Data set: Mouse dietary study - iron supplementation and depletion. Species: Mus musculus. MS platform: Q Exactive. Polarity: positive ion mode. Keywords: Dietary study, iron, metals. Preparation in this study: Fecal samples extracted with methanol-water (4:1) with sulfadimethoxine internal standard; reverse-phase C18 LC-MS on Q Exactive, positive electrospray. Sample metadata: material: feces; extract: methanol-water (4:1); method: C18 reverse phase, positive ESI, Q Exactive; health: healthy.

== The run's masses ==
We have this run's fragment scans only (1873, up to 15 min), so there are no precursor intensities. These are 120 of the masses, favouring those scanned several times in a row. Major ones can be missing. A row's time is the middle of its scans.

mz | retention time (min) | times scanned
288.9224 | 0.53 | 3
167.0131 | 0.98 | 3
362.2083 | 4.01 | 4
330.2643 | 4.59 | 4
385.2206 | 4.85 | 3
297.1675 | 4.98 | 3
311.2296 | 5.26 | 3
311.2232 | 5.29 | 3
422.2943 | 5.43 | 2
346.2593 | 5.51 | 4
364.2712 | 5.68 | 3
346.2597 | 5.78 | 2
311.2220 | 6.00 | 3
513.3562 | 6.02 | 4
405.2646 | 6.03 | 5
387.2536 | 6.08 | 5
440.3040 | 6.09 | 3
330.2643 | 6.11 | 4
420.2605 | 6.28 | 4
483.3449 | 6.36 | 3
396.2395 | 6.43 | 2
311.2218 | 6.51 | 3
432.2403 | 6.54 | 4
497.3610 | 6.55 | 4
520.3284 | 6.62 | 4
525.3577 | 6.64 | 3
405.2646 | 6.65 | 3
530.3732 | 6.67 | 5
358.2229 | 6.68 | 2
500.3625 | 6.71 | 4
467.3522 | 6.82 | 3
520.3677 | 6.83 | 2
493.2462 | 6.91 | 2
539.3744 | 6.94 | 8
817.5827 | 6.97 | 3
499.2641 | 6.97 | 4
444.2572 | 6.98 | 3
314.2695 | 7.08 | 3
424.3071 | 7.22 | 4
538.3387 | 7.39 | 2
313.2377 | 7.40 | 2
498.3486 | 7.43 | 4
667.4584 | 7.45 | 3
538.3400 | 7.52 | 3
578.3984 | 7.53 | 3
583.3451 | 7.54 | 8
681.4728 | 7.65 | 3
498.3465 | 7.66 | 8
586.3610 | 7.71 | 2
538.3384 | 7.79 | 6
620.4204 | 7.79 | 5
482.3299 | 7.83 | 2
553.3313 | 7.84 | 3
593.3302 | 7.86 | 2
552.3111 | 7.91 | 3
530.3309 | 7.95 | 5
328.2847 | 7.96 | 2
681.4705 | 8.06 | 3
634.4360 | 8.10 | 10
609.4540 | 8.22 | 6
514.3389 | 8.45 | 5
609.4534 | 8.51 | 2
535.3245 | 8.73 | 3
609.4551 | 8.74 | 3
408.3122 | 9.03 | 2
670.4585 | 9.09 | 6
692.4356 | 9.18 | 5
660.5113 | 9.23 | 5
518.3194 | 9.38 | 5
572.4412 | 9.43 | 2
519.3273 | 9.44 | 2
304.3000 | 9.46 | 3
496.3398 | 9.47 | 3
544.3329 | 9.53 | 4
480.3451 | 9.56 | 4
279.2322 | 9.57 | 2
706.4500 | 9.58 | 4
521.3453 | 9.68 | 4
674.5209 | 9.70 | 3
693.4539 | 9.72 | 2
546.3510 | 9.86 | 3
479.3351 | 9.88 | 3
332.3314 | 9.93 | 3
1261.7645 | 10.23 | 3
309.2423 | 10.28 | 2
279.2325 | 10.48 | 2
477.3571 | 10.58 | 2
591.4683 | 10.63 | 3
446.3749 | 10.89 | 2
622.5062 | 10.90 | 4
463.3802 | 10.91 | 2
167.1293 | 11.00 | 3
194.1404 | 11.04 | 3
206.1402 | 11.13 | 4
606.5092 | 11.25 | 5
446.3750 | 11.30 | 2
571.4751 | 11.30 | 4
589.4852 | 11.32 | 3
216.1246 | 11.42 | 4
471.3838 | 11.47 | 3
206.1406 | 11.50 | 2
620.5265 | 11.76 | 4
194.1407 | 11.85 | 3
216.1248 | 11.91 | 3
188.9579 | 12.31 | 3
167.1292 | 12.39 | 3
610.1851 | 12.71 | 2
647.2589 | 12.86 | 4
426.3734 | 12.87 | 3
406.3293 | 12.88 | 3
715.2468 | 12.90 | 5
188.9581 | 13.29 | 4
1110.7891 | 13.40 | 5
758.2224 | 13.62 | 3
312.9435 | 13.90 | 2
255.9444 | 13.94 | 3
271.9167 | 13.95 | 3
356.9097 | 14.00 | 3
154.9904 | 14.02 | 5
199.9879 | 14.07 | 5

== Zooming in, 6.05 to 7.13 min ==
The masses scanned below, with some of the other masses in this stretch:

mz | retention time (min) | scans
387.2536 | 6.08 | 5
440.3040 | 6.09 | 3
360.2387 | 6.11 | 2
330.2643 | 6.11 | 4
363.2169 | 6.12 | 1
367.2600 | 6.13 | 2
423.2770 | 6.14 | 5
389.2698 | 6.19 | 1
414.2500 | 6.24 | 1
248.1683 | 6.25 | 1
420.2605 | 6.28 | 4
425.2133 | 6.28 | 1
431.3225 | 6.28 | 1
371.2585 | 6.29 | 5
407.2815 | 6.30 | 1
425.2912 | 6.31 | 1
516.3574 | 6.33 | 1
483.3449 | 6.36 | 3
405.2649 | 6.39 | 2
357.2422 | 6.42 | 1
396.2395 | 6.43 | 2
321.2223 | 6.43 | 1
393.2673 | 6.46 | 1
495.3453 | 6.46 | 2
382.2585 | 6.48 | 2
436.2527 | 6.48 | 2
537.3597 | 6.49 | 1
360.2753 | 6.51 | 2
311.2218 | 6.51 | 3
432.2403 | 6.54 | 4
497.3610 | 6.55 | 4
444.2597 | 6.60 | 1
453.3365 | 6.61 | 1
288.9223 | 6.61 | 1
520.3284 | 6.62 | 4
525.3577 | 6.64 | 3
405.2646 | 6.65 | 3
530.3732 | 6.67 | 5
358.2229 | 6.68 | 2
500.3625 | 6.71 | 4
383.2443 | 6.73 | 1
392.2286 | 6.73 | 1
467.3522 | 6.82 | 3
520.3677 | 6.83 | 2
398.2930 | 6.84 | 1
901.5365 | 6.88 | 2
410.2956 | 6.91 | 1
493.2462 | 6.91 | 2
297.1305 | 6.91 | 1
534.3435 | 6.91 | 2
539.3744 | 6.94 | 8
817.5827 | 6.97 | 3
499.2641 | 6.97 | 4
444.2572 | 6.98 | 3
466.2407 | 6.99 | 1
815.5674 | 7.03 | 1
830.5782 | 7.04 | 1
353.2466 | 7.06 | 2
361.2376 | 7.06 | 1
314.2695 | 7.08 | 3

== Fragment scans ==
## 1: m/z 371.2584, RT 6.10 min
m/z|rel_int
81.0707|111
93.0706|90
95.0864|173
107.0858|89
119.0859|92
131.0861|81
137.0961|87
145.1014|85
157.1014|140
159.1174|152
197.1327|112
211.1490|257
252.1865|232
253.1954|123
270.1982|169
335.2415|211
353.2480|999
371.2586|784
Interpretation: Ion formula C24H35O3+; adduct and structure open. May be an in-source fragment.
Fragment ions:
- m/z 371.2586 C24H35O3+ precursor
- m/z 353.2480 C24H33O2+ (loss of H2O)
- m/z 270.1982 C19H26O+•
- m/z 253.1954 C19H25+ (loss of C5H10O3)
- m/z 211.1490 C16H19+ (loss of C8H16O3)
- m/z 197.1327 C15H17+ (loss of C9H18O3)
- m/z 159.1174 C12H15+
- m/z 157.1014 C12H13+
- m/z 145.1014 C11H13+
- m/z 137.0961 C9H13O+
- m/z 131.0861 C10H11+
- m/z 119.0859 C9H11+
- m/z 107.0858 C8H11+
- m/z 95.0864 C7H11+
- m/z 93.0706 C7H9+
- m/z 81.0707 C6H9+

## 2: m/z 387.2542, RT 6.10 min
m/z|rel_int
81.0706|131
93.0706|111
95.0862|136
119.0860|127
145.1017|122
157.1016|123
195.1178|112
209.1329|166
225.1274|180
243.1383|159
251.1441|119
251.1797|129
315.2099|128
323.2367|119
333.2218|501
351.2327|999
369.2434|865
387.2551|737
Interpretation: Ion formula C24H35O4+; adduct and structure open. Likely class: Steroids and steroid derivatives.
Fragment ions:
- m/z 387.2551 C24H35O4+ precursor
- m/z 369.2434 C24H33O3+ (loss of H2O)
- m/z 351.2327 C24H31O2+ (loss of 2 H2O)
- m/z 333.2218 C24H29O+ (loss of 3 H2O)
- m/z 323.2367 C23H31O+ (loss of CH2O2 + H2O)
- m/z 251.1797 C19H23+ (loss of C5H12O4)
- m/z 243.1383 C16H19O2+ (loss of C8H16O2)
- m/z 225.1274 C16H17O+ (loss of C8H18O3)
- m/z 209.1329 C16H17+ (loss of C8H18O4)
- m/z 195.1178 C15H15+ (loss of C9H20O4)
- m/z 157.1016 C12H13+
- m/z 145.1017 C11H13+
- m/z 119.0860 C9H11+
- m/z 95.0862 C7H11+
- m/z 93.0706 C7H9+
- m/z 81.0706 C6H9+

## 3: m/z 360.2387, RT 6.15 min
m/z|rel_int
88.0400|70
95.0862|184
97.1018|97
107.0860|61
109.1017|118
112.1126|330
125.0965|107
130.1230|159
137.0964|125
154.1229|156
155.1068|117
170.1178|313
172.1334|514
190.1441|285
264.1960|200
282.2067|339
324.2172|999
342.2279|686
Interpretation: Likely formula C18H33NO6 ([M+H]+, ion C18H34NO6+).
Fragment ions:
- m/z 342.2279 C18H32NO5+ (loss of H2O)
- m/z 324.2172 C18H30NO4+ (loss of 2 H2O)
- m/z 282.2067 C16H28NO3+ (loss of C2H6O3)
- m/z 264.1960 C16H26NO2+
- m/z 190.1441 C9H20NO3+ (loss of C9H14O3)
- m/z 172.1334 C9H18NO2+ (loss of C9H16O4)
- m/z 170.1178 C9H16NO2+ (loss of C9H18O4)
- m/z 155.1068 C9H15O2+
- m/z 154.1229 C9H16NO+
- m/z 137.0964 C9H13O+
- m/z 130.1230 C7H16NO+
- m/z 125.0965 C8H13O+
- m/z 112.1126 C7H14N+
- m/z 109.1017 C8H13+
- m/z 107.0860 C8H11+
- m/z 97.1018 C7H13+
- m/z 95.0862 C7H11+
- m/z 88.0400 C3H6NO2+

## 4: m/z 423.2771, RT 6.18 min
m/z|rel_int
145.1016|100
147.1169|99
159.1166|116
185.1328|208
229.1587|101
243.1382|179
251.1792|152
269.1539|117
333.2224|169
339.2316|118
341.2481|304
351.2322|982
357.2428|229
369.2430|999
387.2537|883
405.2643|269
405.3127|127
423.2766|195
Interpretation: Level 3: related to the [M+H]+ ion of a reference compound, CCC(CO)OC(=O)CCC(C)C1CCC2C3C(=O)CC4CC(O)CCC4(C)C3CC(=O)C12C, with -C4H6 (-54.0470 Da). That gives C24H38O6 ([M+H]+). The formula is firmer than the structure.
Fragment ions:
- m/z 423.2766 C24H39O6+ precursor
- m/z 405.2643 C24H37O5+ (loss of H2O)
- m/z 387.2537 C24H35O4+ (loss of 2 H2O)
- m/z 369.2430 C24H33O3+ (loss of 3 H2O)
- m/z 351.2322 C24H31O2+
- m/z 341.2481 C23H33O2+
- m/z 333.2224 C24H29O+
- m/z 229.1587 C16H21O+ (loss of C8H18O5)
- m/z 185.1328 C14H17+
- m/z 159.1166 C12H15+
- m/z 147.1169 C11H15+
- m/z 145.1016 C11H13+

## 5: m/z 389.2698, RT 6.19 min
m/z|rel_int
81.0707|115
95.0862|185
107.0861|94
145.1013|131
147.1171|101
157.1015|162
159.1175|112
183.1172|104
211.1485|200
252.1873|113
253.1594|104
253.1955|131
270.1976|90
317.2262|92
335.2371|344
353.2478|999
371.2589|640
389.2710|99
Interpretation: Ion formula C24H37O4+; adduct and structure open. Likely class: Steroids and steroid derivatives.
Fragment ions:
- m/z 389.2710 C24H37O4+ precursor
- m/z 371.2589 C24H35O3+ (loss of H2O)
- m/z 353.2478 C24H33O2+ (loss of 2 H2O)
- m/z 335.2371 C24H31O+ (loss of 3 H2O)
- m/z 317.2262 C24H29+
- m/z 253.1955 C19H25+ (loss of C5H12O4)
- m/z 252.1873 C19H24+•
- m/z 211.1485 C16H19+ (loss of C8H18O4)
- m/z 183.1172 C14H15+
- m/z 159.1175 C12H15+
- m/z 157.1015 C12H13+
- m/z 147.1171 C11H15+
- m/z 145.1013 C11H13+
- m/z 107.0861 C8H11+
- m/z 95.0862 C7H11+
- m/z 81.0707 C6H9+

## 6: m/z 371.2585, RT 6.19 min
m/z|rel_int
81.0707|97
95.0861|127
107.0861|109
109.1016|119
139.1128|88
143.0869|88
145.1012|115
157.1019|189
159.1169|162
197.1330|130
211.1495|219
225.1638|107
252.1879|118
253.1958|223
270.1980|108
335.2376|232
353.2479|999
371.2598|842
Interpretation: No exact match. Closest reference: Muricholic acid, CC(CCC(=O)O)C1CCC2C3C(O)C(O)C4CC(O)CCC4(C)C3CCC12C ([M+H-2H2O]+ 373.2737), shifted by -2.0157 (-H2). Ion formula C24H35O3+. Treat the relationship as a lead only.
Fragment ions:
- m/z 371.2598 C24H35O3+ precursor
- m/z 353.2479 C24H33O2+ (loss of H2O)
- m/z 335.2376 C24H31O+ (loss of 2 H2O)
- m/z 253.1958 C19H25+ (loss of C5H10O3)
- m/z 252.1879 C19H24+•
- m/z 225.1638 C17H21+ (loss of C7H14O3)
- m/z 211.1495 C16H19+ (loss of C8H16O3)
- m/z 197.1330 C15H17+ (loss of C9H18O3)
- m/z 159.1169 C12H15+
- m/z 157.1019 C12H13+
- m/z 145.1012 C11H13+
- m/z 143.0869 C11H11+
- m/z 109.1016 C8H13+
- m/z 107.0861 C8H11+
- m/z 95.0861 C7H11+
- m/z 81.0707 C6H9+

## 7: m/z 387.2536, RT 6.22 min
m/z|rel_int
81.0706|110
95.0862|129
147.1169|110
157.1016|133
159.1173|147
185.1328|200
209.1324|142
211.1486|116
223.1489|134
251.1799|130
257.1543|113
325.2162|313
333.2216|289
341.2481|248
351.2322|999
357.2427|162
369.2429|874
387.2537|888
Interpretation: Ion formula C24H35O4+; adduct and structure open.
Fragment ions:
- m/z 387.2537 C24H35O4+ precursor
- m/z 369.2429 C24H33O3+ (loss of H2O)
- m/z 357.2427 C23H33O3+ (loss of CH2O)
- m/z 351.2322 C24H31O2+ (loss of 2 H2O)
- m/z 341.2481 C23H33O2+ (loss of CH2O2)
- m/z 333.2216 C24H29O+ (loss of 3 H2O)
- m/z 325.2162 C22H29O2+ (loss of C2H6O2)
- m/z 257.1543 C17H21O2+ (loss of C7H14O2)
- m/z 251.1799 C19H23+ (loss of C5H12O4)
- m/z 223.1489 C17H19+ (loss of C7H16O4)
- m/z 211.1486 C16H19+ (loss of C8H16O4)
- m/z 209.1324 C16H17+ (loss of C8H18O4)
- m/z 185.1328 C14H17+
- m/z 159.1173 C12H15+
- m/z 157.1016 C12H13+
- m/z 147.1169 C11H15+
- m/z 95.0862 C7H11+
- m/z 81.0706 C6H9+

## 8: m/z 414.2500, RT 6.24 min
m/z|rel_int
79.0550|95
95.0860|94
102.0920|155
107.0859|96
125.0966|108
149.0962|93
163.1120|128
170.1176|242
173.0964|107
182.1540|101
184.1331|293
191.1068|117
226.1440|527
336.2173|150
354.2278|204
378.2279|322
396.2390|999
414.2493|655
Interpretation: Formula only (level 4): ion C21H36NO7+; adduct uncertain.
Fragment ions:
- m/z 414.2493 C21H36NO7+ precursor
- m/z 396.2390 C21H34NO6+ (loss of H2O)
- m/z 378.2279 C21H32NO5+ (loss of 2 H2O)
- m/z 354.2278 C19H32NO5+ (loss of C2H4O2)
- m/z 336.2173 C19H30NO4+ (loss of C2H6O3)
- m/z 226.1440 C12H20NO3+ (loss of C9H16O4)
- m/z 191.1068 C12H15O2+
- m/z 184.1331 C10H18NO2+
- m/z 182.1540 C11H20NO+
- m/z 173.0964 C12H13O+
- m/z 170.1176 C9H16NO2+
- m/z 163.1120 C11H15O+
- m/z 149.0962 C10H13O+
- m/z 125.0966 C8H13O+
- m/z 107.0859 C8H11+
- m/z 102.0920 C5H12NO+
- m/z 95.0860 C7H11+
- m/z 79.0550 C6H7+

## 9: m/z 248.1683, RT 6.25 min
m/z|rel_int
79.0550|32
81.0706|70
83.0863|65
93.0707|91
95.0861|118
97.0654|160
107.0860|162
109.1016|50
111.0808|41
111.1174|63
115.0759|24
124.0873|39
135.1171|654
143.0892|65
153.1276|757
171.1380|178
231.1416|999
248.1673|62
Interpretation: Tentative composition C12H26NO2S+.
Fragment ions:
- m/z 248.1673 C12H26NO2S+ precursor
- m/z 231.1416 C12H23O2S+ (loss of NH3)
- m/z 171.1380 C10H19O2+ (loss of C2H7NS)
- m/z 153.1276 C10H17O+
- m/z 143.0892 C8H15S+ (loss of C4H11NO2)
- m/z 135.1171 C10H15+
- m/z 111.1174 C8H15+ (loss of C4H11NO2S)
- m/z 111.0808 C7H11O+
- m/z 109.1016 C8H13+
- m/z 107.0860 C8H11+
- m/z 97.0654 C6H9O+
- m/z 95.0861 C7H11+
- m/z 93.0707 C7H9+
- m/z 83.0863 C6H11+ (loss of C6H15NO2S)
- m/z 81.0706 C6H9+

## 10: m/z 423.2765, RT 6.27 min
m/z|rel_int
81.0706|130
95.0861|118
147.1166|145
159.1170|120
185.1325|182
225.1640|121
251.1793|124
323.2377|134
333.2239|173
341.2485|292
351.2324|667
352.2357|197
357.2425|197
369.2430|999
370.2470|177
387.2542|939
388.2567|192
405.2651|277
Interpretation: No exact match. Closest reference: 3a-7,12-diketo-cholanic-acid, CC(CCC(=O)O)C1CCC2C3C(=O)CC4CC(O)CCC4(C)C3CC(=O)C12C ([M+H]+ 405.2636), shifted by +18.0106 (+H2O). Ion formula C24H39O6+. The formula is firmer than the structure.
Fragment ions:
- m/z 405.2651 C24H37O5+ (loss of H2O)
- m/z 387.2542 C24H35O4+ (loss of 2 H2O)
- m/z 369.2430 C24H33O3+ (loss of 3 H2O)
- m/z 351.2324 C24H31O2+
- m/z 341.2485 C23H33O2+
- m/z 333.2239 C24H29O+
- m/z 323.2377 C23H31O+
- m/z 185.1325 C14H17+
- m/z 159.1170 C12H15+
- m/z 147.1166 C11H15+
- m/z 95.0861 C7H11+

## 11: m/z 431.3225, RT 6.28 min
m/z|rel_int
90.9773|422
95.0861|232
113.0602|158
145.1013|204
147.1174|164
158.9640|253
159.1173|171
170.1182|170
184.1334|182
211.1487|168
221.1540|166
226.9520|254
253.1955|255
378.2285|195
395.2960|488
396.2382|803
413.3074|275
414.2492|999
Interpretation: Low-mass fragments fit 170.1182 C9H16NO2+, 159.1173 C12H15+, 147.1174 C11H15+, 145.1013 C11H13+, 113.0602 C6H9O2+, 95.0861 C7H11+.

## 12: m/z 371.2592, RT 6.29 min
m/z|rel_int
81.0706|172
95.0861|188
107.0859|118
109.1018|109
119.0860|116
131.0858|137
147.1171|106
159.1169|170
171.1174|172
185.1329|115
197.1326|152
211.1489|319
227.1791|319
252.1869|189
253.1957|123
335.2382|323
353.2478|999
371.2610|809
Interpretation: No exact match. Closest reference: cholic acid, CC(CCC(=O)O)C1CCC2C3C(O)CC4CC(O)CCC4(C)C3CC(O)C12C ([M+H-2H2O]+ 373.2737), shifted by -2.0157 (-H2). That gives C24H35O3+. The link is tentative.
Fragment ions:
- m/z 371.2610 C24H35O3+ precursor
- m/z 353.2478 C24H33O2+ (loss of H2O)
- m/z 335.2382 C24H31O+ (loss of 2 H2O)
- m/z 253.1957 C19H25+ (loss of C5H10O3)
- m/z 252.1869 C19H24+•
- m/z 227.1791 C17H23+ (loss of C7H12O3)
- m/z 211.1489 C16H19+ (loss of C8H16O3)
- m/z 197.1326 C15H17+ (loss of C9H18O3)
- m/z 185.1329 C14H17+ (loss of C10H18O3)
- m/z 171.1174 C13H15+
- m/z 159.1169 C12H15+
- m/z 147.1171 C11H15+
- m/z 131.0858 C10H11+
- m/z 119.0860 C9H11+
- m/z 109.1018 C8H13+
- m/z 107.0859 C8H11+
- m/z 95.0861 C7H11+
- m/z 81.0706 C6H9+

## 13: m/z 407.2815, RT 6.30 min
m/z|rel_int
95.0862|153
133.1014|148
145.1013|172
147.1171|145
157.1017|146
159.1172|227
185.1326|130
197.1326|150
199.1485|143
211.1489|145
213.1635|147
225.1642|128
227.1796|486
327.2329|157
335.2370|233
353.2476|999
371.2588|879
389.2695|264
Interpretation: Likely formula C24H38O5 ([M+H]+, ion C24H39O5+).
Ranked candidates for C24H38O5 [M+H]+:
- 3-alpha-7-beta-12-keto, CC(CCC(=O)O)C1CCC2C3C(O)CC4CC(O)CCC4(C)C3CC(=O)C12C 21%
- 3alpha,12beta-Dihydroxy-11-oxo-5beta-cholan-24-oic Acid, CC(CCC(=O)O)C1CCC2C3CCC4CC(O)CCC4(C)C3C(=O)C(O)C12C 6%
- not listed 73%
Fragment ions:
- m/z 389.2695 C24H37O4+ (loss of H2O)
- m/z 371.2588 C24H35O3+ (loss of 2 H2O)
- m/z 353.2476 C24H33O2+ (loss of 3 H2O)
- m/z 335.2370 C24H31O+
- m/z 327.2329 C22H31O2+
- m/z 227.1796 C17H23+ (loss of C7H16O5)
- m/z 213.1635 C16H21+ (loss of C8H18O5)
- m/z 211.1489 C16H19+
- m/z 199.1485 C15H19+
- m/z 197.1326 C15H17+
- m/z 185.1326 C14H17+
- m/z 159.1172 C12H15+
- m/z 157.1017 C12H13+
- m/z 147.1171 C11H15+
- m/z 145.1013 C11H13+
- m/z 133.1014 C10H13+
- m/z 95.0862 C7H11+

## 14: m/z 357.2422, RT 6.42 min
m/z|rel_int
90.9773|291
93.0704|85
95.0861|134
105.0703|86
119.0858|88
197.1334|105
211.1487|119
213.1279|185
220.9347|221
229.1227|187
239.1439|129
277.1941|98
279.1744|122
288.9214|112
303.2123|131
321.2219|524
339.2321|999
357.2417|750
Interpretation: Ion formula C23H33O3+; adduct and structure open. Likely class: Steroids and steroid derivatives.
Fragment ions:
- m/z 357.2417 C23H33O3+ precursor
- m/z 339.2321 C23H31O2+ (loss of H2O)
- m/z 321.2219 C23H29O+ (loss of 2 H2O)
- m/z 303.2123 C23H27+ (loss of 3 H2O)
- m/z 279.1744 C20H23O+
- m/z 239.1439 C17H19O+ (loss of C6H14O2)
- m/z 229.1227 C15H17O2+ (loss of C8H16O)
- m/z 213.1279 C15H17O+ (loss of C8H16O2)
- m/z 211.1487 C16H19+ (loss of C7H14O3)
- m/z 197.1334 C15H17+ (loss of C8H16O3)
- m/z 119.0858 C9H11+
- m/z 105.0703 C8H9+
- m/z 95.0861 C7H11+
- m/z 93.0704 C7H9+

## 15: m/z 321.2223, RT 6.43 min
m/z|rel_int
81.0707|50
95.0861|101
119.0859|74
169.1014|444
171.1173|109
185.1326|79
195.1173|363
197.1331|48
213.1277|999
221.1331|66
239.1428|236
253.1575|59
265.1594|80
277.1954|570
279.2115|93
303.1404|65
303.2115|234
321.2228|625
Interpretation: Tentative composition C23H29O+.
Fragment ions:
- m/z 321.2228 C23H29O+ precursor
- m/z 303.2115 C23H27+ (loss of H2O)
- m/z 279.2115 C21H27+ (loss of C2H2O)
- m/z 277.1954 C21H25+ (loss of C2H4O)
- m/z 265.1594 C19H21O+ (loss of C4H8)
- m/z 239.1428 C17H19O+ (loss of C6H10)
- m/z 221.1331 C17H17+ (loss of C6H12O)
- m/z 213.1277 C15H17O+ (loss of C8H12)
- m/z 197.1331 C15H17+ (loss of C8H12O)
- m/z 195.1173 C15H15+ (loss of C8H14O)
- m/z 185.1326 C14H17+ (loss of C9H12O)
- m/z 171.1173 C13H15+ (loss of C10H14O)
- m/z 169.1014 C13H13+ (loss of C10H16O)
- m/z 119.0859 C9H11+
- m/z 95.0861 C7H11+
- m/z 81.0707 C6H9+

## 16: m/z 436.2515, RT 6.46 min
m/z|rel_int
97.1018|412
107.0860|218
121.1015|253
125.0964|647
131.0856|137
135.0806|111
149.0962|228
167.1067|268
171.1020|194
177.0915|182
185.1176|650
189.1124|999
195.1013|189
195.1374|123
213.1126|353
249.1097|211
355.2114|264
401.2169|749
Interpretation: Likely formula C20H34O9 ([M+NH4]+, ion C20H38NO9+).
Fragment ions:
- m/z 401.2169 C20H33O8+ (loss of H2O + NH3)
- m/z 355.2114 C19H31O6+
- m/z 213.1126 C11H17O4+
- m/z 195.1013 C11H15O3+
- m/z 189.1124 C9H17O4+
- m/z 185.1176 C10H17O3+
- m/z 177.0915 C11H13O2+
- m/z 171.1020 C9H15O3+
- m/z 167.1067 C10H15O2+
- m/z 149.0962 C10H13O+
- m/z 135.0806 C9H11O+
- m/z 131.0856 C10H11+
- m/z 125.0964 C8H13O+
- m/z 121.1015 C9H13+
- m/z 107.0860 C8H11+
- m/z 97.1018 C7H13+

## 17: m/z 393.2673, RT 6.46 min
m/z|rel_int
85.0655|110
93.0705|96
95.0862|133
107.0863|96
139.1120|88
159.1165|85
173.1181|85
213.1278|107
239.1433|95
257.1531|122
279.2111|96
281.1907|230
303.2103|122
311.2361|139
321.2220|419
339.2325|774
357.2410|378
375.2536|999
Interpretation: Low-mass fragments fit 173.1181 C9H17O3+, 107.0863 C8H11+, 95.0862 C7H11+, 93.0705 C7H9+, 85.0655 C5H9O+.

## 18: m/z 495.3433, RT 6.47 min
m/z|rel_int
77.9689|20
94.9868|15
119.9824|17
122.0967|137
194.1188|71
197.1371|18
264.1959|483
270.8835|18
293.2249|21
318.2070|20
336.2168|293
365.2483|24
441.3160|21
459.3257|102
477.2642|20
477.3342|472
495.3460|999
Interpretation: Level 4: C27H46N2O6 | [M+H]+.
Fragment ions:
- m/z 495.3460 C27H47N2O6+ precursor
- m/z 477.3342 C27H45N2O5+ (loss of H2O)
- m/z 459.3257 C27H43N2O4+ (loss of 2 H2O)
- m/z 365.2483 C25H33O2+
- m/z 336.2168 C19H30NO4+ (loss of C8H17NO2)
- m/z 318.2070 C19H28NO3+ (loss of C8H19NO3)
- m/z 293.2249 C17H29N2O2+
- m/z 264.1959 C16H26NO2+
- m/z 194.1188 C11H16NO2+
- m/z 122.0967 C8H12N+

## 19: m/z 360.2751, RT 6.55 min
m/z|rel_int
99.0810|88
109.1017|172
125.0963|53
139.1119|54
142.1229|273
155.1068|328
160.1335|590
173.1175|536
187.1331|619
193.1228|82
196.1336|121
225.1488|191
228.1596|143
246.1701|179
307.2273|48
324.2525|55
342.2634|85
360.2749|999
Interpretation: Likely formula C19H37NO5 ([M+H]+, ion C19H38NO5+).
Fragment ions:
- m/z 360.2749 C19H38NO5+ precursor
- m/z 342.2634 C19H36NO4+ (loss of H2O)
- m/z 307.2273 C19H31O3+ (loss of 2 H2O + NH3)
- m/z 246.1701 C12H24NO4+ (loss of C7H14O)
- m/z 228.1596 C12H22NO3+ (loss of C7H16O2)
- m/z 196.1336 C11H18NO2+
- m/z 193.1228 C12H17O2+
- m/z 187.1331 C10H19O3+ (loss of C9H19NO2)
- m/z 173.1175 C9H17O3+ (loss of C10H21NO2)
- m/z 160.1335 C8H18NO2+
- m/z 155.1068 C9H15O2+
- m/z 142.1229 C8H16NO+
- m/z 139.1119 C9H15O+
- m/z 125.0963 C8H13O+
- m/z 109.1017 C8H13+
- m/z 99.0810 C6H11O+

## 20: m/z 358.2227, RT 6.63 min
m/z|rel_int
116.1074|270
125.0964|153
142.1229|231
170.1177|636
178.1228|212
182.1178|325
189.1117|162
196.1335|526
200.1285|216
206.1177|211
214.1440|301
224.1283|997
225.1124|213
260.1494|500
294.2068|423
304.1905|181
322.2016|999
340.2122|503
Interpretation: Likely formula C18H31NO6 ([M+H]+, ion C18H32NO6+).
Fragment ions:
- m/z 340.2122 C18H30NO5+ (loss of H2O)
- m/z 322.2016 C18H28NO4+ (loss of 2 H2O)
- m/z 304.1905 C18H26NO3+ (loss of 3 H2O)
- m/z 294.2068 C17H28NO3+ (loss of CH2O2 + H2O)
- m/z 260.1494 C12H22NO5+ (loss of C6H10O)
- m/z 225.1124 C12H17O4+ (loss of C6H15NO2)
- m/z 224.1283 C12H18NO3+ (loss of C6H14O3)
- m/z 214.1440 C11H20NO3+ (loss of C7H12O3)
- m/z 200.1285 C10H18NO3+ (loss of C8H14O3)
- m/z 196.1335 C11H18NO2+ (loss of C7H14O4)
- m/z 182.1178 C10H16NO2+ (loss of C8H16O4)
- m/z 178.1228 C11H16NO+ (loss of C7H16O5)
- m/z 170.1177 C9H16NO2+ (loss of C9H16O4)
- m/z 142.1229 C8H16NO+
- m/z 125.0964 C8H13O+
- m/z 116.1074 C6H14NO+

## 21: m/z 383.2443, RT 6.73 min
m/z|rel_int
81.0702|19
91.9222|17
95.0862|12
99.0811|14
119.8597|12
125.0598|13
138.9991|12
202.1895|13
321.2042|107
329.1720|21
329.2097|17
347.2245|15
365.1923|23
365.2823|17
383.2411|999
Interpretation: Losses from the precursor: 2 H2O to 347.2245. Low-mass fragments fit 99.0811 C6H11O+, 95.0862 C7H11+, 81.0702 C6H9+.

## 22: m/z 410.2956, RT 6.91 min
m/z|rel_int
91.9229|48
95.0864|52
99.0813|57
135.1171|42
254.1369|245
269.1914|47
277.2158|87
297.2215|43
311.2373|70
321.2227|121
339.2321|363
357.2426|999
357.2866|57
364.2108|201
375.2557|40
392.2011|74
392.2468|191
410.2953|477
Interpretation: Low-mass fragments fit 99.0813 C6H11O+, 95.0864 C7H11+.

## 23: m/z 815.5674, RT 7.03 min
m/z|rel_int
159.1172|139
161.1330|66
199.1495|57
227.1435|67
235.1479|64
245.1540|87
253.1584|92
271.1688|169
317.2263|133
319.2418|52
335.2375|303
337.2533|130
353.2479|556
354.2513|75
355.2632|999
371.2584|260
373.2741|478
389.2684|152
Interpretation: Low-mass fragments fit 161.1330 C12H17+, 159.1172 C12H15+.

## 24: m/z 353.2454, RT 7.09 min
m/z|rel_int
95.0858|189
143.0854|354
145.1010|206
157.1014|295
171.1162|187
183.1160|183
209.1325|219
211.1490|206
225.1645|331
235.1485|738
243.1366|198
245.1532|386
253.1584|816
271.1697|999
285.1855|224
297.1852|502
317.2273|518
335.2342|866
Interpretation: Formula candidates: C19H33N2O4+, score 0.56. The first would be C19H32N2O4 as [M+H]+. Under C19H33N2O4+: peaks explained: 335.2342 C19H31N2O3+, 271.1697 C18H23O2+, 253.1584 C18H21O+, 245.1532 C16H21O2+, 235.1485 C18H19+, 225.1645 C17H21+, 211.1490 C16H19+, 209.1325 C16H17+, 157.1014 C12H13+, 145.1010 C11H13+, 143.0854 C11H11+, 95.0858 C7H11+.

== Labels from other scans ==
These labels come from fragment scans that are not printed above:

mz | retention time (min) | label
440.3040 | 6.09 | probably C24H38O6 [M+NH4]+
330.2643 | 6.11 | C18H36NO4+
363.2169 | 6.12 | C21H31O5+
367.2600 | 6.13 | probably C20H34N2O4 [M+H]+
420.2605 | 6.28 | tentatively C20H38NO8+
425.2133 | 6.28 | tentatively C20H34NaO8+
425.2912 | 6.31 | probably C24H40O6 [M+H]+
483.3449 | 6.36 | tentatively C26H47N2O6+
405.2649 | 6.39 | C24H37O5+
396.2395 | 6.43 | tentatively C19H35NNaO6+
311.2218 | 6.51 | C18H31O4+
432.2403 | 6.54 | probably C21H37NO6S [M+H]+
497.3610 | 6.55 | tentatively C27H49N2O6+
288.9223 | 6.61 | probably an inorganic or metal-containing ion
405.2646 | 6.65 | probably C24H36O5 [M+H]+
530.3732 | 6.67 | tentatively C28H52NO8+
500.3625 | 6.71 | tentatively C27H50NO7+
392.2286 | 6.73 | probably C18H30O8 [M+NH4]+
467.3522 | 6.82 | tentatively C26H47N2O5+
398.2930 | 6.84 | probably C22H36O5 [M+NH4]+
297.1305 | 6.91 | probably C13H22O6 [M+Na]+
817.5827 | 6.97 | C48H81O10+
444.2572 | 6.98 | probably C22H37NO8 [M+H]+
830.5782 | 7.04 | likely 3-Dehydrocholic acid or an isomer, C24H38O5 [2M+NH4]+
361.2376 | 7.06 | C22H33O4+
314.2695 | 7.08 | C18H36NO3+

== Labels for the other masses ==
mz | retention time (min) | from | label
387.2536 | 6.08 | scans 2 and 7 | C24H35O4+
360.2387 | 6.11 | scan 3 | probably C18H33NO6 [M+H]+
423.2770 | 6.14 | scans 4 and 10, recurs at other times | probably C24H38O6 [M+H]+ (perhaps background, or a peak's tail)
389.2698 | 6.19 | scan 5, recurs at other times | C24H37O4+ (perhaps background, or a peak's tail)
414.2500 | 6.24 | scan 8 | C21H36NO7+
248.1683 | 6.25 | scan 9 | tentatively C12H26NO2S+
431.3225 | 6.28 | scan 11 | not assigned
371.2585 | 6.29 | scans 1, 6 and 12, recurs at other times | C24H35O3+ (perhaps background, or a peak's tail)
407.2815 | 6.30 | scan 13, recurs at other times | probably C24H38O5 [M+H]+ (perhaps background, or a peak's tail)
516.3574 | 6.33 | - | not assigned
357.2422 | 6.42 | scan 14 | C23H33O3+
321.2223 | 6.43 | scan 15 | tentatively C23H29O+
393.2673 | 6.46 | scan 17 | not assigned
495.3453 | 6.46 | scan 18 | probably C27H46N2O6 [M+H]+
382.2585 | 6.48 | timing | probably [M+Na]+ of the molecule that gives 360.2753 (C19H37NO5)
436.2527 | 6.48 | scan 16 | probably C20H34O9 [M+NH4]+
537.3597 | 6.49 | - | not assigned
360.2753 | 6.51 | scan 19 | probably C19H37NO5 [M+H]+
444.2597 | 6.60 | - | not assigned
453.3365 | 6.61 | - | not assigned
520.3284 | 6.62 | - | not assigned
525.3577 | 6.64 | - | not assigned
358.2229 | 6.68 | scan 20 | probably C18H31NO6 [M+H]+
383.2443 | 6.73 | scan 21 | not assigned
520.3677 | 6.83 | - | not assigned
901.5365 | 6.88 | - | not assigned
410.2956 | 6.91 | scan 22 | not assigned
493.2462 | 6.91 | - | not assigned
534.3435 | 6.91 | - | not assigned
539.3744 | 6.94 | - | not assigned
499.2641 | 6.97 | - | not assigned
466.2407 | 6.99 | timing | probably [M+Na]+ of the molecule that gives 444.2572 (C22H37NO8)
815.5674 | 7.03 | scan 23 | not assigned
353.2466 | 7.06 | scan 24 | not assigned

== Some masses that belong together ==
- At 6.51 min, 2 masses probably come from one molecule, C19H37NO5: 360.2753 [M+H]+ and 382.2585 [M+Na]+.
- At 6.98 min, 2 masses probably come from one molecule, C22H37NO8: 444.2572 [M+H]+ and 466.2407 [M+Na]+.